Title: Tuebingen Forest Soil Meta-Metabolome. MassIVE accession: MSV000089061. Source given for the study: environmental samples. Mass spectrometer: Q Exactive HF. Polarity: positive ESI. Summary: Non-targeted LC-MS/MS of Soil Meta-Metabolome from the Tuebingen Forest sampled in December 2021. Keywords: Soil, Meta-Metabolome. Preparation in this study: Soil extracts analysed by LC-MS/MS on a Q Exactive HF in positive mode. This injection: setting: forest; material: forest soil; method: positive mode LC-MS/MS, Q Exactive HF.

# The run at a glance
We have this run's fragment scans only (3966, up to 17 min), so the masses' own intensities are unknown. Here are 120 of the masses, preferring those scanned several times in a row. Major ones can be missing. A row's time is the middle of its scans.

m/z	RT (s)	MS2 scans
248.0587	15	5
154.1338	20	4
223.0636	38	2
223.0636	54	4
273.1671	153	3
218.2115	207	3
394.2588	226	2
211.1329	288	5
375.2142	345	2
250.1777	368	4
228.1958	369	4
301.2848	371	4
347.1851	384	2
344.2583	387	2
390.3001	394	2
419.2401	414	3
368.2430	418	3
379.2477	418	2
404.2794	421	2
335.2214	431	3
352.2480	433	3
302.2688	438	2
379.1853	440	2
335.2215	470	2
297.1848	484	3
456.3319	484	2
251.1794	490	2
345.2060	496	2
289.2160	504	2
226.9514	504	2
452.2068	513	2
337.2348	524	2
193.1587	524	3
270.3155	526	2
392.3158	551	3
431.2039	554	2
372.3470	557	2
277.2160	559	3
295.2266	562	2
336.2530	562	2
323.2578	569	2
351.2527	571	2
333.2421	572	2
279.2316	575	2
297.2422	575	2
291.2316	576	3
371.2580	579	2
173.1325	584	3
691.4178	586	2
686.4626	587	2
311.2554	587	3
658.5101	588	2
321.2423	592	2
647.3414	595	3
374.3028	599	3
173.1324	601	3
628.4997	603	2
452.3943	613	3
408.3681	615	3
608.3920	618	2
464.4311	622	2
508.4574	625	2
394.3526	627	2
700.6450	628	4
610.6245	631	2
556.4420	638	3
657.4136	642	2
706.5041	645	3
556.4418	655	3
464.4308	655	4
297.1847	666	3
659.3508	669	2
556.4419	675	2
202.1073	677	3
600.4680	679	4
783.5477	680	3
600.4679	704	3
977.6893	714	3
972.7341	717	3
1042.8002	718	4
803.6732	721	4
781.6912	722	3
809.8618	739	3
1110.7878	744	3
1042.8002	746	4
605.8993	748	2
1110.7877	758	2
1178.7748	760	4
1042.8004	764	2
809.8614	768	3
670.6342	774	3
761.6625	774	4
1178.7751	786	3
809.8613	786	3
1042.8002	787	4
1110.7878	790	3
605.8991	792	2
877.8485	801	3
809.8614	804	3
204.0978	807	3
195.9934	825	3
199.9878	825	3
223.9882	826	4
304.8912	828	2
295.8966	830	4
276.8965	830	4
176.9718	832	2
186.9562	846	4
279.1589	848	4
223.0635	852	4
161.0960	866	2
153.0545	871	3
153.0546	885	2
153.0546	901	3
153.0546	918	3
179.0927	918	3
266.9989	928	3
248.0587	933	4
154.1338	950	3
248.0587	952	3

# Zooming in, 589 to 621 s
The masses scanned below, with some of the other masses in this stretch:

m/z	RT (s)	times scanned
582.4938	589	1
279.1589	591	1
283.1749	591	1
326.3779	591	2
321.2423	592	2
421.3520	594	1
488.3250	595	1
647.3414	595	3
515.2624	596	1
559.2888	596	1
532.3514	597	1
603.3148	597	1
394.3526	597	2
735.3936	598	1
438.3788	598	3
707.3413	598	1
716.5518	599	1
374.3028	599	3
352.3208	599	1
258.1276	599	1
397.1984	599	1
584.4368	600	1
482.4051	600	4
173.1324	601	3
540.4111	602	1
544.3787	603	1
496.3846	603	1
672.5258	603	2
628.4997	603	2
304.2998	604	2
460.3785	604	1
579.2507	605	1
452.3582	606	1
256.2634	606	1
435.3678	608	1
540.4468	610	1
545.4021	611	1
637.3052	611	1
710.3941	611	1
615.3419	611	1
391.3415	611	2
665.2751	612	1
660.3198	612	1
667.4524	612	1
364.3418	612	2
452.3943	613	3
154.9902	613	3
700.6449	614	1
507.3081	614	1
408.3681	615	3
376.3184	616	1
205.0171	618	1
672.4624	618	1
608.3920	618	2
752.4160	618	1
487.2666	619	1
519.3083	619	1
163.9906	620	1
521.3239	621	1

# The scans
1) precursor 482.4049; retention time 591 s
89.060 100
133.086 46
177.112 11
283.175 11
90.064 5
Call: C25H56NO7+; most likely C25H52O7 as [M+NH4]+. No structure assigned. Estimated probability 0.91. Likely class: Organooxygen compounds.
Ranked candidates for C25H52O7 [M+NH4]+:
  0.28 CCCCCCCCCCCCCOCCOCCOCCOCCOCCOCCO
  0.06 CCCCCCCCCCCC(C)OCCOCCOCCOCCOCCOCCO (in silico)
  0.66 something else
Assigned peaks:
  283.175 C12H27O7+

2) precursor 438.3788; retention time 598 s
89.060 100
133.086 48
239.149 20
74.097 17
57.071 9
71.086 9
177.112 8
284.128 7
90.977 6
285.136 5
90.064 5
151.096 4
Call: C23H52NO6+; most likely C23H48O6 as [M+NH4]+. No structure assigned. Estimated probability 0.91.
Ranked candidates for C23H48O6 [M+NH4]+:
  0.19 2-[2-[2-[2-(2-tridecoxyethoxy)ethoxy]ethoxy]ethoxy]ethanol, CCCCCCCCCCCCCOCCOCCOCCOCCOCCO
  0.13 CCCCCCCCCCCC(C)OCCOCCOCCOCCOCCO (in silico)
  0.68 something else
Assigned peaks:
  57.071 C4H9+
  71.086 C5H11+
  151.096 C6H15O4+
  239.149 C10H23O6+

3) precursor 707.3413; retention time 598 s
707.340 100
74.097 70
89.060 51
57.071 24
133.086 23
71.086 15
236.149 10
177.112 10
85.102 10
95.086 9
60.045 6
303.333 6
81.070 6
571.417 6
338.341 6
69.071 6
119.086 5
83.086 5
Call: Fragments with one fitting formula: 133.086 C6H13O3+, 119.086 C9H11+, 95.086 C7H11+, 89.060 C4H9O2+, 85.102 C6H13+, 83.086 C6H11+, 81.070 C6H9+, 74.097 C4H12N+, 71.086 C5H11+.

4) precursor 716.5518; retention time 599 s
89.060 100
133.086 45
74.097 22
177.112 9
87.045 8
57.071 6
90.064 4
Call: Ion formula C36H78NO12+; adduct and structure open. Estimated probability 0.96. Likely class: Organooxygen compounds.
Assigned peaks:
  57.071 C4H9+
  87.045 C4H7O2+
  89.060 C4H9O2+
  133.086 C6H13O3+
  177.112 C8H17O4+

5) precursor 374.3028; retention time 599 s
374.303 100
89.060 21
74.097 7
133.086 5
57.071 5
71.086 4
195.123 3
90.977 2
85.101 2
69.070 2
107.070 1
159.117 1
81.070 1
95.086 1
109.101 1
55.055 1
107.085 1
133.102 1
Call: Ion formula C22H41NNaO2+; adduct and structure open. This ion alone may not settle the call. Estimated probability 0.98.
Assigned peaks:
  55.055 C4H7+
  57.071 C4H9+
  69.070 C5H9+
  71.086 C5H11+
  74.097 C4H12N+
  81.070 C6H9+
  85.101 C6H13+
  95.086 C7H11+
  107.085 C8H11+
  109.101 C8H13+
  133.102 C10H13+
  159.117 C12H15+
  374.303 precursor

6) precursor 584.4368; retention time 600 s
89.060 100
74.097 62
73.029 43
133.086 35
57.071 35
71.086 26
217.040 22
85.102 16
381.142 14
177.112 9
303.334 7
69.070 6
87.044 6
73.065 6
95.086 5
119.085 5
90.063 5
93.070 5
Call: Ion formula C29H62NO10+; adduct and structure open. Estimated probability 0.97.
Assigned peaks:
  57.071 C4H9+
  69.070 C5H9+
  71.086 C5H11+
  73.029 C3H5O2+
  73.065 C4H9O+
  85.102 C6H13+
  87.044 C4H7O2+
  89.060 C4H9O2+
  93.070 C7H9+
  95.086 C7H11+
  119.085 C9H11+
  133.086 C6H13O3+
  177.112 C8H17O4+

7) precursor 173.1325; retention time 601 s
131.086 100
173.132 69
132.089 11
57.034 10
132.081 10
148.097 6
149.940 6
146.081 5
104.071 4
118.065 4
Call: Ion formula C13H17+; adduct and structure open. Estimated probability 0.97.
Assigned peaks:
  131.086 C10H11+ (C3H6 lost)
  173.132 precursor

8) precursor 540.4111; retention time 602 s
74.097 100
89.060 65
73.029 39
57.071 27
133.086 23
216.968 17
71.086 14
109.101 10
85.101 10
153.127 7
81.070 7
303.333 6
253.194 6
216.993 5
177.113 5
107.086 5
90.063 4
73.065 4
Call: Ion formula C27H58NO9+; adduct and structure open. Estimated probability 0.91.
Assigned peaks:
  57.071 C4H9+
  71.086 C5H11+
  73.029 C3H5O2+
  73.065 C4H9O+
  81.070 C6H9+
  85.101 C6H13+
  89.060 C4H9O2+
  107.086 C8H11+
  109.101 C8H13+
  133.086 C6H13O3+
  153.127 C10H17O+
  177.113 C8H17O4+

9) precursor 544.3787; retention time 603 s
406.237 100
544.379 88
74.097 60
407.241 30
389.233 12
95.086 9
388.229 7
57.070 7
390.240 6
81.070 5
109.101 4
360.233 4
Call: Fragments with one fitting formula: 95.086 C7H11+, 81.070 C6H9+, 74.097 C4H12N+, 57.070 C4H9+.

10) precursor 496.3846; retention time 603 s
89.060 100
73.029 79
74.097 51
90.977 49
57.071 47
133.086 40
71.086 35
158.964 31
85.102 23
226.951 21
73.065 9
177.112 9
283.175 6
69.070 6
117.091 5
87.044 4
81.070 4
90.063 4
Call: Ion formula C25H54NO8+; adduct and structure open. Estimated probability 0.91.
Assigned peaks:
  57.071 C4H9+
  69.070 C5H9+
  71.086 C5H11+
  73.029 C3H5O2+
  73.065 C4H9O+
  81.070 C6H9+
  85.102 C6H13+
  87.044 C4H7O2+
  89.060 C4H9O2+
  117.091 C6H13O2+
  133.086 C6H13O3+
  177.112 C8H17O4+
  283.175 C12H27O7+

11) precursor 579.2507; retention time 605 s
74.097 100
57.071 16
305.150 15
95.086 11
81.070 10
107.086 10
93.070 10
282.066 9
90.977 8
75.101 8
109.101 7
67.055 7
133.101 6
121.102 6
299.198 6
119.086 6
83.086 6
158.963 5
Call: Fragments with one fitting formula: 121.102 C9H13+, 109.101 C8H13+, 107.086 C8H11+, 95.086 C7H11+, 93.070 C7H9+, 83.086 C6H11+, 81.070 C6H9+, 67.055 C5H7+.

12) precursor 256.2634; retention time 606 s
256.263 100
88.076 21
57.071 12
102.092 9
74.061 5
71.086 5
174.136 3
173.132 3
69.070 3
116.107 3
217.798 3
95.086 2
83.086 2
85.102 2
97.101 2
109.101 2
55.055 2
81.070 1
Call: Likely Palmitamide, CCCCCCCCCCCCCCCC(N)=O or a close isomer (C16H33NO, [M+H]+). Estimated probability 0.85.
Assigned peaks:
  55.055 C4H7+
  57.071 C4H9+
  69.070 C5H9+
  71.086 C5H11+
  74.061 C3H8NO+
  81.070 C6H9+
  83.086 C6H11+
  85.102 C6H13+
  88.076 C4H10NO+
  95.086 C7H11+
  97.101 C7H13+
  102.092 C5H12NO+
  109.101 C8H13+
  116.107 C6H14NO+
  256.263 precursor

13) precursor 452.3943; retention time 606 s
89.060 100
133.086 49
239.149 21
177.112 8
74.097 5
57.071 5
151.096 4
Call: Likely CCCCCCCCCCCCCCOCCOCCOCCOCCOCCO or a close isomer (C24H50O6, [M+NH4]+). Estimated probability 0.74. Likely class: Organooxygen compounds.
Assigned peaks:
  57.071 C4H9+
  151.096 C6H15O4+
  239.149 C10H23O6+

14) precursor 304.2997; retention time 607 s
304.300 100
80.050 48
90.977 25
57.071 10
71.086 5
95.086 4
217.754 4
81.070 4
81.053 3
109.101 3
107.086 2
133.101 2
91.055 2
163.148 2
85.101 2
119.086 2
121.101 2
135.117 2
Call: [M]+ of C21H38N; a weak lead is Cetylpyridinium, CCCCCCCCCCCCCCCC[n+]1ccccc1 or something close to it. Estimated probability 0.64. Likely class: Pyridines and derivatives.
Assigned peaks:
  57.071 C4H9+
  71.086 C5H11+
  80.050 C5H6N+
  81.070 C6H9+
  85.101 C6H13+
  91.055 C7H7+
  95.086 C7H11+
  107.086 C8H11+
  109.101 C8H13+
  119.086 C9H11+
  121.101 C9H13+
  133.101 C10H13+
  135.117 C10H15+
  163.148 C12H19+
  304.300 precursor

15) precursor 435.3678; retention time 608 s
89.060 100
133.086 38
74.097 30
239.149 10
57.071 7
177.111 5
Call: Elutes with scan 13, and the two masses fit one molecule, C24H50O6, as [M+NH4]+ there and [M+H]+ here. [M+H]+ of C24H50O6; a weak lead is CCCCCCCCCCCCCCOCCOCCOCCOCCOCCO or something close to it. Estimated probability 0.52. Likely class: Organooxygen compounds.
Assigned peaks:
  57.071 C4H9+
  239.149 C10H23O6+

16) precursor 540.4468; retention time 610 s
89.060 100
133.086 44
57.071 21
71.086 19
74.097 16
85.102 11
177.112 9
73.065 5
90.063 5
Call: [M+NH4]+ of C28H58O8; a weak lead is CCCCCCCCCCCCCCOCCOCCOCCOCCOCCOCCOCCO or something close to it. Estimated probability 0.52. Likely class: Organooxygen compounds.
Ranked candidates for C28H58O8 [M+NH4]+:
  0.36 CCCCCCCCCCCCCCOCCOCCOCCOCCOCCOCCOCCO
  0.64 something else
Assigned peaks:
  57.071 C4H9+
  71.086 C5H11+
  73.065 C4H9O+
  85.102 C6H13+

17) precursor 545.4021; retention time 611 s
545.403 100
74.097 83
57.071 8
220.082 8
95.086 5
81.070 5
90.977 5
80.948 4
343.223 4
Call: Ion formula probably C33H54NO5+. What was isolated is the M+1 isotope of that ion. Estimated probability 0.73.

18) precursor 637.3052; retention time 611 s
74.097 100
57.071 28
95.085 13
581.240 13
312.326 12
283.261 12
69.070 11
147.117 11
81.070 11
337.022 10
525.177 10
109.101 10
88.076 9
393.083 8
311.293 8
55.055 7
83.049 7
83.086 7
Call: Ion formula probably C33H51O8P2+. This scan alone may not settle the call. Some main peaks are unassigned, so the spectrum may be mixed.

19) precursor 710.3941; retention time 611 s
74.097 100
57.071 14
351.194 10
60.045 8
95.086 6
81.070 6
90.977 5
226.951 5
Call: Fragments with one fitting formula: 95.086 C7H11+, 81.070 C6H9+, 74.097 C4H12N+. Ranked ion formulas (unconfirmed): C37H62NO8P2+ 0.19.

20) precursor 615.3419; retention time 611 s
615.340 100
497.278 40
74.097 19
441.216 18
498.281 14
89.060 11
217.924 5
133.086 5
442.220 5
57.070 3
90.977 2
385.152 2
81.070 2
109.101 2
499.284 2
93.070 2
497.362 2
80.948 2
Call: Fragments with one fitting formula: 109.101 C8H13+, 89.060 C4H9O2+, 81.070 C6H9+, 74.097 C4H12N+, 57.070 C4H9+.

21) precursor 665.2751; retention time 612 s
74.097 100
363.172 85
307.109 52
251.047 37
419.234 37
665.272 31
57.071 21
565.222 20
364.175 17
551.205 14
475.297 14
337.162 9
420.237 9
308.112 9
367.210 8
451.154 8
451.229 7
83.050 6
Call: Fragments with one fitting formula: 83.050 C5H7O+, 74.097 C4H12N+.

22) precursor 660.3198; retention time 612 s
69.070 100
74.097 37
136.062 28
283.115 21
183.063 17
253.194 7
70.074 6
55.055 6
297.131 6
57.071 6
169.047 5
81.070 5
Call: Fragments with one fitting formula: 136.062 C5H6N5+, 74.097 C4H12N+, 69.070 C5H9+.

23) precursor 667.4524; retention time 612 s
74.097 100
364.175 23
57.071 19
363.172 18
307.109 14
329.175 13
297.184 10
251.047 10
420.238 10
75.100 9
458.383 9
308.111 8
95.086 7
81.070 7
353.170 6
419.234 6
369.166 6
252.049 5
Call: Fragments with one fitting formula: 95.086 C7H11+, 81.070 C6H9+, 74.097 C4H12N+.

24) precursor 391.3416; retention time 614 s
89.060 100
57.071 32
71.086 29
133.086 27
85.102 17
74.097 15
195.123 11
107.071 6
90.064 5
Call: [M+H]+ of C22H46O5; a weak lead is 2-[2-[2-(2-tetradecoxyethoxy)ethoxy]ethoxy]ethanol, CCCCCCCCCCCCCCOCCOCCOCCOCCO or something close to it. Estimated probability 0.64.
Assigned peaks:
  57.071 C4H9+
  71.086 C5H11+
  85.102 C6H13+
  107.071 C4H11O3+
  195.123 C8H19O5+

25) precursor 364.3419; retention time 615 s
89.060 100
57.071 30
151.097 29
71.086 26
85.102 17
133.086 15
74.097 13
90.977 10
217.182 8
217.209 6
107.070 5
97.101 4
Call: [M+NH4]+ of C20H42O4; a weak lead is 2-[2-(2-tetradecoxyethoxy)ethoxy]ethanol, CCCCCCCCCCCCCCOCCOCCOCCO or something close to it. Estimated probability 0.62. Likely class: Organooxygen compounds.
Assigned peaks:
  57.071 C4H9+
  71.086 C5H11+
  85.102 C6H13+
  97.101 C7H13+
  107.070 C4H11O3+
  151.097 C6H15O4+

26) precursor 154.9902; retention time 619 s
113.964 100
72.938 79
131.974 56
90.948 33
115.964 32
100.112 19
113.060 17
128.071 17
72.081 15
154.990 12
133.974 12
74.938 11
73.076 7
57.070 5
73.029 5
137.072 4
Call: Reads as inorganic or metal-containing ion. Estimated probability 0.80.

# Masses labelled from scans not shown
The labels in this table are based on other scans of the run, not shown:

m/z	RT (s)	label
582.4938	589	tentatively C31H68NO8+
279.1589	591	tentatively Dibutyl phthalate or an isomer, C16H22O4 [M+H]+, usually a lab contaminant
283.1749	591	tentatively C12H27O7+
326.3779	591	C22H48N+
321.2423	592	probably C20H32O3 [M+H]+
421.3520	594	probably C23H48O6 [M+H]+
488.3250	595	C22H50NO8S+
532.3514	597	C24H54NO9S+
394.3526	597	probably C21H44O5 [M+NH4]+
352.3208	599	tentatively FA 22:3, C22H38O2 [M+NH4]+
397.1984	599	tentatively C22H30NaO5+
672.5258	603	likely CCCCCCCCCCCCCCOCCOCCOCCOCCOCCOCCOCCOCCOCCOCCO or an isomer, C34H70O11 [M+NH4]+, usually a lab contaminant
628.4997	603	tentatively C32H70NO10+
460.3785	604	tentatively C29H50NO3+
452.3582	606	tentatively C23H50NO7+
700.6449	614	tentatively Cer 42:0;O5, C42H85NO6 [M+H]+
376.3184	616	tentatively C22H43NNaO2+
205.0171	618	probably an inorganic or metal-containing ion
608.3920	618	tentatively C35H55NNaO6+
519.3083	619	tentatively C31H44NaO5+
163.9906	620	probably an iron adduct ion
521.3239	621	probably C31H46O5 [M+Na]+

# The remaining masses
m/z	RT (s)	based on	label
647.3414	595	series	probably an ethoxylated polymer, in a series with steps of C2H4O
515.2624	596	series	probably an ethoxylated polymer, in a series with steps of C2H4O
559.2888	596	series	probably an ethoxylated polymer, in a series with steps of C2H4O
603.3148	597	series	probably an ethoxylated polymer, in a series with steps of C2H4O
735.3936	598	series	probably an ethoxylated polymer, in a series with steps of C2H4O
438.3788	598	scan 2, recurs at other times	probably C23H48O6 [M+NH4]+ (perhaps background, or a peak's tail)
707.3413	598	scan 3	unknown
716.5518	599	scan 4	C36H78NO12+
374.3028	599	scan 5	probably C22H41NNaO2+
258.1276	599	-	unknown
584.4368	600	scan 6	C29H62NO10+
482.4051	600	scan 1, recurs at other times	probably C25H52O7 [M+NH4]+ (perhaps background, or a peak's tail)
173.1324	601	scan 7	C13H17+
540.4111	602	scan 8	C27H58NO9+
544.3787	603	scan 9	unknown
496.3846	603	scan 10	C25H54NO8+
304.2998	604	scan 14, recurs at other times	tentatively Cetylpyridinium or an isomer, C21H38N [M]+, usually a lab contaminant (perhaps background, or a peak's tail)
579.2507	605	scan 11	unknown
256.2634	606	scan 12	likely Palmitamide or an isomer, C16H33NO [M+H]+, usually a lab contaminant
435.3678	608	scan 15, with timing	probably [M+H]+ of the molecule that gives 452.3943 (likely CCCCCCCCCCCCCCOCCOCCOCCOCCOCCO or an isomer), usually a lab contaminant
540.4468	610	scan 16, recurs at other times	tentatively CCCCCCCCCCCCCCOCCOCCOCCOCCOCCOCCOCCO or an isomer, C28H58O8 [M+NH4]+, usually a lab contaminant (perhaps background, or a peak's tail)
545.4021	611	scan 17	perhaps an isotope peak of C33H54NO5+
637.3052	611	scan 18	tentatively C33H51O8P2+ (the spectrum may be mixed)
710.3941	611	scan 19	unknown
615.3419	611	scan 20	unknown
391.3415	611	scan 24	tentatively 2-[2-[2-(2-tetradecoxyethoxy)ethoxy]ethoxy]ethanol or an isomer, C22H46O5 [M+H]+, usually a lab contaminant
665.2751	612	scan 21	unknown
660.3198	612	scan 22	unknown
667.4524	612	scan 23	unknown
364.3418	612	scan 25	tentatively 2-[2-(2-tetradecoxyethoxy)ethoxy]ethanol or an isomer, C20H42O4 [M+NH4]+, usually a lab contaminant
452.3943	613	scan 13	likely CCCCCCCCCCCCCCOCCOCCOCCOCCOCCO or an isomer, C24H50O6 [M+NH4]+, usually a lab contaminant
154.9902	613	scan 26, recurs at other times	probably an inorganic or metal-containing ion (perhaps background, or a peak's tail)
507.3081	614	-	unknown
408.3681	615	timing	probably [M+NH4]+ of the molecule that gives 391.3415 (C22H46O5), usually a lab contaminant
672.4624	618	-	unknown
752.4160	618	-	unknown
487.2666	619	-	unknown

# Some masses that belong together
- At 611 s, 2 masses probably come from one molecule, tentatively 2-[2-[2-(2-tetradecoxyethoxy)ethoxy]ethoxy]ethanol or an isomer (C22H46O5), usually a lab contaminant: 391.3415 [M+H]+ and 408.3681 [M+NH4]+.
- At 613 s, 2 masses probably come from one molecule, likely CCCCCCCCCCCCCCOCCOCCOCCOCCOCCO or an isomer (C24H50O6), usually a lab contaminant: 452.3943 [M+NH4]+ and 435.3678 [M+H]+.